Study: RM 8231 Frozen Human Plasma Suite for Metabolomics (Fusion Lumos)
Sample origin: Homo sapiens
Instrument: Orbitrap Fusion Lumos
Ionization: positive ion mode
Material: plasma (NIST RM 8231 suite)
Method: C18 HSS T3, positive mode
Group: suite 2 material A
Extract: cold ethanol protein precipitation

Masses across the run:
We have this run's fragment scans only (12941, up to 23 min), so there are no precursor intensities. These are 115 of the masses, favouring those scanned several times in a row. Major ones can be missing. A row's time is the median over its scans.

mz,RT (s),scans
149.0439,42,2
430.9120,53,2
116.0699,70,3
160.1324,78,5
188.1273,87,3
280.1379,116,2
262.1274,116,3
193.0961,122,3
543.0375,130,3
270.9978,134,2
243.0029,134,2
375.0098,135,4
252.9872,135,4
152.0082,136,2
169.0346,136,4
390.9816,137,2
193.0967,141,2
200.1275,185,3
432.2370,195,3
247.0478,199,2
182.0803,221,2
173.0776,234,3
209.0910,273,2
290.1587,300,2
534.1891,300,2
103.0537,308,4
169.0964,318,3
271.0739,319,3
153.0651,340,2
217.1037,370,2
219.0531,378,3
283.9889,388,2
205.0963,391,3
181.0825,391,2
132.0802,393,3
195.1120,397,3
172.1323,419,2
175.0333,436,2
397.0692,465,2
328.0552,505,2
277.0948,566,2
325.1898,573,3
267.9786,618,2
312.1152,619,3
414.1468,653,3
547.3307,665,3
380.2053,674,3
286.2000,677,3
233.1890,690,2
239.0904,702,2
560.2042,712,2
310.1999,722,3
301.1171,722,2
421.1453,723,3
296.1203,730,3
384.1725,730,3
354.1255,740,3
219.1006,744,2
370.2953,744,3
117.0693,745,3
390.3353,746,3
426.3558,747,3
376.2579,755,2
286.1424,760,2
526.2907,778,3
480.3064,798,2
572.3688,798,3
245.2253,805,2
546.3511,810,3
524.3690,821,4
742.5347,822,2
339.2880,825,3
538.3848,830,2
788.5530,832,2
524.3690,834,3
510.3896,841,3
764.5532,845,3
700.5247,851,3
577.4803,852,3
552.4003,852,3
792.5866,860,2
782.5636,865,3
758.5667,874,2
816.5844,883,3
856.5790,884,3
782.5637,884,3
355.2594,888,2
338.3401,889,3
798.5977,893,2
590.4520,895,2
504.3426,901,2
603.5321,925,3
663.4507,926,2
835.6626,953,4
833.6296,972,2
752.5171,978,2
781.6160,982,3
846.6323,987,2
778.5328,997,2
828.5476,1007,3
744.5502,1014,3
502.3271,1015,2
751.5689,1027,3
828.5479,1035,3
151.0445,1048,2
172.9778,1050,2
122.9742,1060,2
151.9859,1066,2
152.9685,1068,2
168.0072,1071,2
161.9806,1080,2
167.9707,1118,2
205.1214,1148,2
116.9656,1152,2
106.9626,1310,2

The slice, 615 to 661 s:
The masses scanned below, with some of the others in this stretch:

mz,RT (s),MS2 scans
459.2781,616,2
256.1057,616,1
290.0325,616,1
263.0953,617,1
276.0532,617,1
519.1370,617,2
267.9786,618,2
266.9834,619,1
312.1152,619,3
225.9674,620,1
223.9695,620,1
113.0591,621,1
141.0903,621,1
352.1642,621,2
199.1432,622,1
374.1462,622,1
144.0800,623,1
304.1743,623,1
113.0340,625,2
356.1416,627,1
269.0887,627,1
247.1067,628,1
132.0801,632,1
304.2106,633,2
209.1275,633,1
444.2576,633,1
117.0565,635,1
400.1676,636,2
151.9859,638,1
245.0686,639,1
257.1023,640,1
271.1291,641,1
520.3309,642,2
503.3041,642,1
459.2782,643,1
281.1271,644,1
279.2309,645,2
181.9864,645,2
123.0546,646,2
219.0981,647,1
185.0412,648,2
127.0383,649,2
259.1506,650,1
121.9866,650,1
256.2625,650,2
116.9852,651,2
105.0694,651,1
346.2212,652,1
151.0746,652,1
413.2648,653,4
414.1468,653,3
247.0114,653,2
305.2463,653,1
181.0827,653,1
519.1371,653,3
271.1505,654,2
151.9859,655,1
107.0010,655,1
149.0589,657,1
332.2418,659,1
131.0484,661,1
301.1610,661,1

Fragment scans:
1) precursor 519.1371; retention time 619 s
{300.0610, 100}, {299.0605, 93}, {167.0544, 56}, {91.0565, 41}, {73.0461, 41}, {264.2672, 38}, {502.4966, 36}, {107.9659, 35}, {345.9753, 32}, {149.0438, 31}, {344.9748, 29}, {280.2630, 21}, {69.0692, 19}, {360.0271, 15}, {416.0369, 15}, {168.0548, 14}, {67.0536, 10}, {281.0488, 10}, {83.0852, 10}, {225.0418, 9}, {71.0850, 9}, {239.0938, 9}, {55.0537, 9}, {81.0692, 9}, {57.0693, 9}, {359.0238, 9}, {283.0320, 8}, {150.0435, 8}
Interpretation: Low-mass fragments fit 83.0852 C6H11+, 81.0692 C6H9+, 71.0850 C5H11+, 69.0692 C5H9+, 67.0536 C5H7+, 57.0693 C4H9+, 55.0537 C4H7+. Formula: undetermined. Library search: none.

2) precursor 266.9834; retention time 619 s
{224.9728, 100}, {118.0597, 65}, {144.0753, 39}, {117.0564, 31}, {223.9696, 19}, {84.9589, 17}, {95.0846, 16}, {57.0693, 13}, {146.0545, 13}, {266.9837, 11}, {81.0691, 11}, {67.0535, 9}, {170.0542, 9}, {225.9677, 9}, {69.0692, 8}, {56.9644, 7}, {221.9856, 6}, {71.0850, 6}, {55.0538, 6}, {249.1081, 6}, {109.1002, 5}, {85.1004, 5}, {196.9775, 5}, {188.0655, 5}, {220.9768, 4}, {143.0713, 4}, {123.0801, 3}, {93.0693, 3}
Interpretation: Ion formula probably C11H9BrNO2+. The selected precursor is its M+1 isotope peak.

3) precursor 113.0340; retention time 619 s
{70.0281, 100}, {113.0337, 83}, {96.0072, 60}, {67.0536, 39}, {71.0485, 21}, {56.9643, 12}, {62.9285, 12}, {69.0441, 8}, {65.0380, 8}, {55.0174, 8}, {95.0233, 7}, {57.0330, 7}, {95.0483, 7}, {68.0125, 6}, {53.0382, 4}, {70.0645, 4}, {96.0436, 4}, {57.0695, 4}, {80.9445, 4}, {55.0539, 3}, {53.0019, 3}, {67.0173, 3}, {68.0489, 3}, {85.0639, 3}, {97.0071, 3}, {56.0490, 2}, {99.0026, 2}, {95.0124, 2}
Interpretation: Tentatively Uracil, O=c1cc[nH]c(=O)[nH]1 (C4H4N2O2, [M+H]+). Estimated probability 0.60.
Peak formulas, by exact mass: m/z 113.0337 precursor; m/z 96.0072 C4H2NO2+ (loss of NH3); m/z 95.0233 C4H3N2O+ (loss of H2O); m/z 70.0281 C3H4NO+ (loss of HNCO); m/z 69.0441 C3H5N2+ (loss of CO2); m/z 68.0125 C3H2NO+ (loss of CH3NO); m/z 57.0330 C3H5O+ (loss of CN2O); m/z 55.0174 C3H3O+ (loss of CH2N2O)
Structure candidates for C4H4N2O2 [M+H]+, most likely first: 0.60 Uracil, O=c1cc[nH]c(=O)[nH]1; 0.40 not listed

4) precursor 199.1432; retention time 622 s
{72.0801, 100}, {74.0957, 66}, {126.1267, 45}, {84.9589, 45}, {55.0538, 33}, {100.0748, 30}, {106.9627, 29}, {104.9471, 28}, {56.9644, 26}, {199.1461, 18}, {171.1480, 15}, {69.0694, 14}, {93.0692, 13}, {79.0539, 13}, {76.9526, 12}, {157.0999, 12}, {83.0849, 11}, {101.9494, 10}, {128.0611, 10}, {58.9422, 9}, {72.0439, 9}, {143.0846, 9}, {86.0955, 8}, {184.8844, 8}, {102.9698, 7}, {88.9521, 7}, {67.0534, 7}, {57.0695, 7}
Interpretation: Composition C10H19N2O2+; not identified further. Estimated probability 0.99.
Peak formulas, by exact mass: m/z 171.1480 C9H19N2O+ (loss of CO); m/z 126.1267 C8H16N+ (loss of C2H3NO2); m/z 100.0748 C5H10NO+ (loss of C5H9NO); m/z 93.0692 C7H9+; m/z 86.0955 C5H12N+; m/z 83.0849 C6H11+; m/z 79.0539 C6H7+; m/z 74.0957 C4H12N+; m/z 72.0801 C4H10N+; m/z 72.0439 C3H6NO+; m/z 69.0694 C5H9+; m/z 67.0534 C5H7+; m/z 57.0695 C4H9+; m/z 55.0538 C4H7+
Structure candidates for C10H18N2O2 [M+H]+, most likely first: 0.11 3,6-Diisopropylpiperazine-2,5-dione, CC(C)C1NC(=O)C(C(C)C)NC1=O; 0.89 not listed

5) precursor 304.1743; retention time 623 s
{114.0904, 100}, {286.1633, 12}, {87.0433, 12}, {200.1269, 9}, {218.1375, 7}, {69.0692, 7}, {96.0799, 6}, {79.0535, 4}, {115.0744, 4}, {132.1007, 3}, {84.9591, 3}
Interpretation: Ion C14H26NO6+, likely [M+H]+ of C14H25NO6; structure open. Estimated probability 0.98.
Peak formulas, by exact mass: m/z 286.1633 C14H24NO5+ (loss of H2O); m/z 218.1375 C10H20NO4+ (loss of C4H6O2); m/z 200.1269 C10H18NO3+; m/z 114.0904 C6H12NO+; m/z 96.0799 C6H10N+; m/z 87.0433 C4H7O2+; m/z 69.0692 C5H9+

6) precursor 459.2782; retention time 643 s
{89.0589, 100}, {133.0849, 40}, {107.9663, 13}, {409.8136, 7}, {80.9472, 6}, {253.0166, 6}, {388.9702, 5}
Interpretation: Likely decaethylene glycol, OCCOCCOCCOCCOCCOCCOCCOCCOCCOCCO (C20H42O11, [M+H]+). Estimated probability 0.80. Likely class: Organooxygen compounds.
Peak formulas, by exact mass: m/z 133.0849 C6H13O3+; m/z 89.0589 C4H9O2+
Structure candidates for C20H42O11 [M+H]+, most likely first: 0.80 decaethylene glycol, OCCOCCOCCOCCOCCOCCOCCOCCOCCOCCO; 0.20 not listed

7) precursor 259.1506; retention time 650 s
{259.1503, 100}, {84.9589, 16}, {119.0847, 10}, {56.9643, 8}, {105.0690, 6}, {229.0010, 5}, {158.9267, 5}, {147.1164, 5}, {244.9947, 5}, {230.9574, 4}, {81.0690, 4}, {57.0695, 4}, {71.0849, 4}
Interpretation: Low-mass fragments fit 119.0847 C9H11+, 105.0690 C8H9+, 81.0690 C6H9+, 71.0849 C5H11+, 57.0695 C4H9+. Formula: undetermined. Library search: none.

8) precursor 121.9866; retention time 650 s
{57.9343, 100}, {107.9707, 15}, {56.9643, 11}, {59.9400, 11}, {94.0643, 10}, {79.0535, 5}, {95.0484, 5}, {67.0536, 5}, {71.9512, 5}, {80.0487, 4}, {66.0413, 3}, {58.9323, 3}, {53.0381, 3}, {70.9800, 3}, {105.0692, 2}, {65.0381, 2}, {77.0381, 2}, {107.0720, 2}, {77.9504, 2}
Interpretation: Formula: undetermined. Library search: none.

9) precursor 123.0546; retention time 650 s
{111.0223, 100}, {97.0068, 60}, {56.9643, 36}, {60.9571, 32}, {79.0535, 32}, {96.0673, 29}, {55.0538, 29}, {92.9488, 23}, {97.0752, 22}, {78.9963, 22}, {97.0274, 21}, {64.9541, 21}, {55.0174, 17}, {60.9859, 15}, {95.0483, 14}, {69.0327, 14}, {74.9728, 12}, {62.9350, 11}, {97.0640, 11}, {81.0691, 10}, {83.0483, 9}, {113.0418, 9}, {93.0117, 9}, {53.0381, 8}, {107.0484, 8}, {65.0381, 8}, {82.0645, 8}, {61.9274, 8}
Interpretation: Composition C6H7N2O+; not identified further. A better scan would help confirm this. Much of the strong signal is not assigned to this ion.

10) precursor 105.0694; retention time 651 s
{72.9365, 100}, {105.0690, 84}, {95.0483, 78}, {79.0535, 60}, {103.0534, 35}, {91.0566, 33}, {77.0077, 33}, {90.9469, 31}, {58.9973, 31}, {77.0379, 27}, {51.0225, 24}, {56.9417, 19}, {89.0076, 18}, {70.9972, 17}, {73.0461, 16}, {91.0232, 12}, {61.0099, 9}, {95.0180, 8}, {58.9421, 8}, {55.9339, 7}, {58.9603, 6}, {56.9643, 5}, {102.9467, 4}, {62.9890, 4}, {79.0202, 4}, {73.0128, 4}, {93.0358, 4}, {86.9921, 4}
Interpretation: Ion formula probably C8H9+. Much of the strong signal is not assigned to this ion.

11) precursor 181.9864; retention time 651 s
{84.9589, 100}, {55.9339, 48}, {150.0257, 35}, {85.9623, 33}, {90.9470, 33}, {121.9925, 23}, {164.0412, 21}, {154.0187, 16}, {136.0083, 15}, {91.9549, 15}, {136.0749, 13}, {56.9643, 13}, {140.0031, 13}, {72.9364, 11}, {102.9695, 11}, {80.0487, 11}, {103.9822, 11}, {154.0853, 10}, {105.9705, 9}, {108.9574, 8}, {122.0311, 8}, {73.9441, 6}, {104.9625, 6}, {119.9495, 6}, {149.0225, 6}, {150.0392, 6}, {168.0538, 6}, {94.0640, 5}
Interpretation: Formula: undetermined. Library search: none.

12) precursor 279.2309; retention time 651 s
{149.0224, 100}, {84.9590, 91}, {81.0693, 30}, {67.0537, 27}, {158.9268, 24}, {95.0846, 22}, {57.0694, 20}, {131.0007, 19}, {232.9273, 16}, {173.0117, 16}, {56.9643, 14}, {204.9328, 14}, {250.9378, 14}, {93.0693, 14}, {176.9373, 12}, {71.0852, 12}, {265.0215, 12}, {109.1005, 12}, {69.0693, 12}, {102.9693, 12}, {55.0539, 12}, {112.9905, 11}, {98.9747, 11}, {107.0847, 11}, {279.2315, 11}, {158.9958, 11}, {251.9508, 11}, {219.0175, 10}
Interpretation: Ion formula probably C18H31O2+. Much of the strong signal is not assigned to this ion.

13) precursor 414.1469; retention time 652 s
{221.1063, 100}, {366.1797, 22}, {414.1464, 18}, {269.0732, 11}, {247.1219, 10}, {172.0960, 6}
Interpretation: Ion C21H24N3O4S+, likely [M+H]+ of C21H23N3O4S; structure open.

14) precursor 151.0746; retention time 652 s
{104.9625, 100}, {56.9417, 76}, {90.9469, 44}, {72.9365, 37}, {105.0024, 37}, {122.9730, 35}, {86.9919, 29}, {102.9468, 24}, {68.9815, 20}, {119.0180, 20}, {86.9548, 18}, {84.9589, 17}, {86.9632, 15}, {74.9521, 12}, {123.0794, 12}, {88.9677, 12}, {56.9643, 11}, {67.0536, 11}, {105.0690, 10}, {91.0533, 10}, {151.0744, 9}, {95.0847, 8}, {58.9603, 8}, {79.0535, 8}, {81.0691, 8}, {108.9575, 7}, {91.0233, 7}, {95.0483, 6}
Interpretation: Ion formula probably C9H11O2+. This spectrum alone may not be enough to confirm it. Much of the strong signal is not assigned to this ion.

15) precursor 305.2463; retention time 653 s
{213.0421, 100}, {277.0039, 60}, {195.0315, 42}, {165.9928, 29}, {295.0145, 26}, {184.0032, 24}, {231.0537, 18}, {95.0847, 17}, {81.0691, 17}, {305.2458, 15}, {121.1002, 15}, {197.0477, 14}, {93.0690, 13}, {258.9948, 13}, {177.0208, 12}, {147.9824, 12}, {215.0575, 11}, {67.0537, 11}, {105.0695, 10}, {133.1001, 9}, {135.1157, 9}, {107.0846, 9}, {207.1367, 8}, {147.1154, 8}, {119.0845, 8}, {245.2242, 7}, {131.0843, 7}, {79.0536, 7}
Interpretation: Ion formula probably C20H33O2+. Much of the strong signal is not assigned to this ion.

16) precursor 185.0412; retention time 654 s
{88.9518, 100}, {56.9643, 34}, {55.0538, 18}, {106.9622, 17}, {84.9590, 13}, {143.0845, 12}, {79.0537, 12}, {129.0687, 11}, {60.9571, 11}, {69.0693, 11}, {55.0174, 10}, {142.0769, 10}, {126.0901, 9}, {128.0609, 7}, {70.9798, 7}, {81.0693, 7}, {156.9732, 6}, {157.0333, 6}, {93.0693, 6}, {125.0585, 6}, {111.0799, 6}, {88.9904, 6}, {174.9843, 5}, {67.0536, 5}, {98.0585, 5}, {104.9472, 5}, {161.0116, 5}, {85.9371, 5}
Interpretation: Ion formula probably C6H10NaO5+. This spectrum alone may not be enough to confirm it. Much of the strong signal is not assigned to this ion.

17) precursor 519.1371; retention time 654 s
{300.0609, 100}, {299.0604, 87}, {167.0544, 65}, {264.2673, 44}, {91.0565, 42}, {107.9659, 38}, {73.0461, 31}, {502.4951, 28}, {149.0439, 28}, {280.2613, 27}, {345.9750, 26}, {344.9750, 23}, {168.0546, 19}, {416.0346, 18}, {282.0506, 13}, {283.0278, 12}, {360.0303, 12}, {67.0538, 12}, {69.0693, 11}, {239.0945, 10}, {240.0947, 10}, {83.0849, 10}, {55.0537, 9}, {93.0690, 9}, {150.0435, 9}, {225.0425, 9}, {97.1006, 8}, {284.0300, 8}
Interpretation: Likely siloxane background ion. A better scan would help confirm this. Estimated probability 0.93.

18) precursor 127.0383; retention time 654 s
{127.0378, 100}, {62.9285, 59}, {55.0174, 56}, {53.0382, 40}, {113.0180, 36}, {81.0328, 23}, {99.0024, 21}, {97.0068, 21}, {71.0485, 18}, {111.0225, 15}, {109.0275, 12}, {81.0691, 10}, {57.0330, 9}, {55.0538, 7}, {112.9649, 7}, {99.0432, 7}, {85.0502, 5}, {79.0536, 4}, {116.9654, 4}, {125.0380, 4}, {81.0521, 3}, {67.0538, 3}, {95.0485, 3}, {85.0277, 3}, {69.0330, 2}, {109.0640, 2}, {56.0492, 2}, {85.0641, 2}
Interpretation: Ion formula probably C6H7O3+. Estimated probability 0.76.
Peak formulas, by exact mass: m/z 127.0378 precursor; m/z 109.0275 C6H5O2+ (loss of H2O); m/z 99.0432 C5H7O2+ (loss of CO); m/z 85.0277 C4H5O2+ (loss of C2H2O); m/z 81.0328 C5H5O+ (loss of CH2O2); m/z 71.0485 C4H7O+ (loss of C2O2); m/z 57.0330 C3H5O+ (loss of C3H2O2); m/z 55.0538 C4H7+ (loss of C2O3); m/z 55.0174 C3H3O+ (loss of C3H4O2); m/z 53.0382 C4H5+ (loss of C2H2O3)

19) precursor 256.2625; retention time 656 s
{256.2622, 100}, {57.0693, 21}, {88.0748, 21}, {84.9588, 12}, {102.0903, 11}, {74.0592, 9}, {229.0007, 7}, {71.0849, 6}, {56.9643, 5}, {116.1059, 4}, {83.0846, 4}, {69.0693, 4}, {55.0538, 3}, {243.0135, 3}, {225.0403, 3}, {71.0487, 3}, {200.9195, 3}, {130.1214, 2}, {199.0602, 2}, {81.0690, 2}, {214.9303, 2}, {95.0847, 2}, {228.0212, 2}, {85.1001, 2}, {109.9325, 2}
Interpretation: Likely Palmitamide, CCCCCCCCCCCCCCCC(N)=O or a close isomer (C16H33NO, [M+H]+). Estimated probability 0.76. Likely class: Fatty Acyls.
Peak formulas, by exact mass: m/z 256.2622 precursor; m/z 130.1214 C7H16NO+; m/z 116.1059 C6H14NO+; m/z 102.0903 C5H12NO+; m/z 95.0847 C7H11+; m/z 88.0748 C4H10NO+; m/z 85.1001 C6H13+; m/z 83.0846 C6H11+; m/z 81.0690 C6H9+; m/z 74.0592 C3H8NO+; m/z 71.0849 C5H11+; m/z 71.0487 C4H7O+; m/z 69.0693 C5H9+; m/z 57.0693 C4H9+; m/z 55.0538 C4H7+
Structure candidates for C16H33NO [M+H]+, most likely first: 0.44 Palmitamide, CCCCCCCCCCCCCCCC(N)=O; 0.56 not listed

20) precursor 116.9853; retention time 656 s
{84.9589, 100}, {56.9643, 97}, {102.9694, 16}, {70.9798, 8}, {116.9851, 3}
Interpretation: Likely inorganic or metal-containing ion. Estimated probability 0.80.

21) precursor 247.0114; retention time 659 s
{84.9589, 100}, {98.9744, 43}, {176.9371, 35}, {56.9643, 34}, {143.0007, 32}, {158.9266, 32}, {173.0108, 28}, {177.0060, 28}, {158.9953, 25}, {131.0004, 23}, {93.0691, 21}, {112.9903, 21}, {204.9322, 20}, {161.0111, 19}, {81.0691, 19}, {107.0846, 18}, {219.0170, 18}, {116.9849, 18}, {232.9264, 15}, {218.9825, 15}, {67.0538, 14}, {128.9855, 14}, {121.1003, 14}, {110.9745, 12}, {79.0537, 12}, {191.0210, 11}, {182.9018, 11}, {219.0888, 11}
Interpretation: Reads as calcium adduct ion (CaC7H11O7+). Estimated probability 0.58.

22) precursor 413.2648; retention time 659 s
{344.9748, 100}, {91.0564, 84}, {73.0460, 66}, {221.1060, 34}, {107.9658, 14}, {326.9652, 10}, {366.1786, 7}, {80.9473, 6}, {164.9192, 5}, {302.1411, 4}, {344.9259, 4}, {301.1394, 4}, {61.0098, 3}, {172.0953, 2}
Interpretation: Composition C24H38NaO4+; not identified further. A better scan would help confirm this. Much of the strong signal is not assigned to this ion.

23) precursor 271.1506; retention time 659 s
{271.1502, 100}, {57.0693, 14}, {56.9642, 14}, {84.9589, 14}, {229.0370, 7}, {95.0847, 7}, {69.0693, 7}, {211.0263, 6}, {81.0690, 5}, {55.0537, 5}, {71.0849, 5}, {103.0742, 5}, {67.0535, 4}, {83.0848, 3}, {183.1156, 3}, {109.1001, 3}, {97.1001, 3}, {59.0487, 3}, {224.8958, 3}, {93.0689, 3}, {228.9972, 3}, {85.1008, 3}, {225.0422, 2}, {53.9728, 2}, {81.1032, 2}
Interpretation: Ion formula probably C10H19N6O3+. This spectrum alone may not be enough to confirm it. Estimated probability 0.58.
Peak formulas, by exact mass: m/z 271.1502 precursor; m/z 103.0742 C5H11O2+; m/z 85.1008 C6H13+; m/z 83.0848 C6H11+; m/z 81.0690 C6H9+; m/z 71.0849 C5H11+; m/z 69.0693 C5H9+; m/z 67.0535 C5H7+; m/z 59.0487 C3H7O+; m/z 57.0693 C4H9+; m/z 55.0537 C4H7+

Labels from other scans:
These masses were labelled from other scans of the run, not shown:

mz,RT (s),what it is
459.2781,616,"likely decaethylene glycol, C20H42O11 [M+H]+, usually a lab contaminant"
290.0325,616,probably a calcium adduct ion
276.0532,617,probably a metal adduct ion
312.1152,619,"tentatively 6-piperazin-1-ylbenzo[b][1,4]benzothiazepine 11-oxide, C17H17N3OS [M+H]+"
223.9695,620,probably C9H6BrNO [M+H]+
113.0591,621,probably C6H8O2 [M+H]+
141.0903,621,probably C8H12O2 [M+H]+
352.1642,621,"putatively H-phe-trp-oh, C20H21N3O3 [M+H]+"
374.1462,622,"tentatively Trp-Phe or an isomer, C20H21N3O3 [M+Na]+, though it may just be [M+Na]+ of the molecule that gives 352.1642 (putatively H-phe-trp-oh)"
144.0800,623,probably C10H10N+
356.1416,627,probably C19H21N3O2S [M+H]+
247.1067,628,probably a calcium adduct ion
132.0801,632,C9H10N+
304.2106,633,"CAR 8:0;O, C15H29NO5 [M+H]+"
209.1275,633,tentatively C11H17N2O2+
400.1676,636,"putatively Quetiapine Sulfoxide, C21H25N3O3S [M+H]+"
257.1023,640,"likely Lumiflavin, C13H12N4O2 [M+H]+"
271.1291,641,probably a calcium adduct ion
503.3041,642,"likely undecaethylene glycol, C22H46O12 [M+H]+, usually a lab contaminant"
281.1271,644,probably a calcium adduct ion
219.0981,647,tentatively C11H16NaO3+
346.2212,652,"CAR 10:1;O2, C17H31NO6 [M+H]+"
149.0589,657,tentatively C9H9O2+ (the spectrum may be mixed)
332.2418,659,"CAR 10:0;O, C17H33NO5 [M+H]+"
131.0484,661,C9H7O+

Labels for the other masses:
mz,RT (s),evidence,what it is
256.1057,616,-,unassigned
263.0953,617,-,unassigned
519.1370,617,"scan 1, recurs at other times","unassigned (perhaps background, or a peak's tail)"
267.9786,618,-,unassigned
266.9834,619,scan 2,perhaps an isotope peak of C11H9BrNO2+
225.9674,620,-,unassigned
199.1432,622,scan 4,C10H19N2O2+
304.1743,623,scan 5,probably C14H25NO6 [M+H]+
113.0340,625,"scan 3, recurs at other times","tentatively Uracil, C4H4N2O2 [M+H]+ (perhaps background, or a peak's tail)"
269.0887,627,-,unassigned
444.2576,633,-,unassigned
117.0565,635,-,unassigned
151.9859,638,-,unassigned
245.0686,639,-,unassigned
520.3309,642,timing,"probably [M+NH4]+ of the molecule that gives 503.3041 (likely undecaethylene glycol), usually a lab contaminant"
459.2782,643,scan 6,"likely decaethylene glycol, C20H42O11 [M+H]+, usually a lab contaminant"
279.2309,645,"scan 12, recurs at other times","tentatively C18H31O2+ (the spectrum may be mixed) (perhaps background, or a peak's tail)"
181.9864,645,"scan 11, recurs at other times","unassigned (perhaps background, or a peak's tail)"
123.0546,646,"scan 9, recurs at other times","probably C6H7N2O+ (the spectrum may be mixed) (perhaps background, or a peak's tail)"
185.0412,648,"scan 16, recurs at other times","tentatively C6H10NaO5+ (the spectrum may be mixed) (perhaps background, or a peak's tail)"
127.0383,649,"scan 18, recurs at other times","tentatively C6H7O3+ (perhaps background, or a peak's tail)"
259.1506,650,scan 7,unassigned
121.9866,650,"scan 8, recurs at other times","unassigned (perhaps background, or a peak's tail)"
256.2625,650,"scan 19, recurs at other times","likely Palmitamide or an isomer, C16H33NO [M+H]+, usually a lab contaminant (perhaps background, or a peak's tail)"
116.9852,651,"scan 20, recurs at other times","probably an inorganic or metal-containing ion (perhaps background, or a peak's tail)"
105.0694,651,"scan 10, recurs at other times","tentatively C8H9+ (the spectrum may be mixed) (perhaps background, or a peak's tail)"
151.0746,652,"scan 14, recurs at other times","tentatively C9H11O2+ (the spectrum may be mixed) (perhaps background, or a peak's tail)"
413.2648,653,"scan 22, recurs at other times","probably C24H38NaO4+ (the spectrum may be mixed) (perhaps background, or a peak's tail)"
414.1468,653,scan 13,probably C21H23N3O4S [M+H]+
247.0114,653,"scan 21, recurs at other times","probably a calcium adduct ion (perhaps background, or a peak's tail)"
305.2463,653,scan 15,tentatively C20H33O2+ (the spectrum may be mixed)
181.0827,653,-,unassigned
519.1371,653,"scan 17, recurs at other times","probably a siloxane background ion (perhaps background, or a peak's tail)"
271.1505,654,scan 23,tentatively C10H19N6O3+
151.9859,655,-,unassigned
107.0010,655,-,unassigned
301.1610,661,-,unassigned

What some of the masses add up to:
- At 642 s, 2 masses probably come from one molecule, likely undecaethylene glycol (C22H46O12), usually a lab contaminant: 503.3041 [M+H]+ and 520.3309 [M+NH4]+.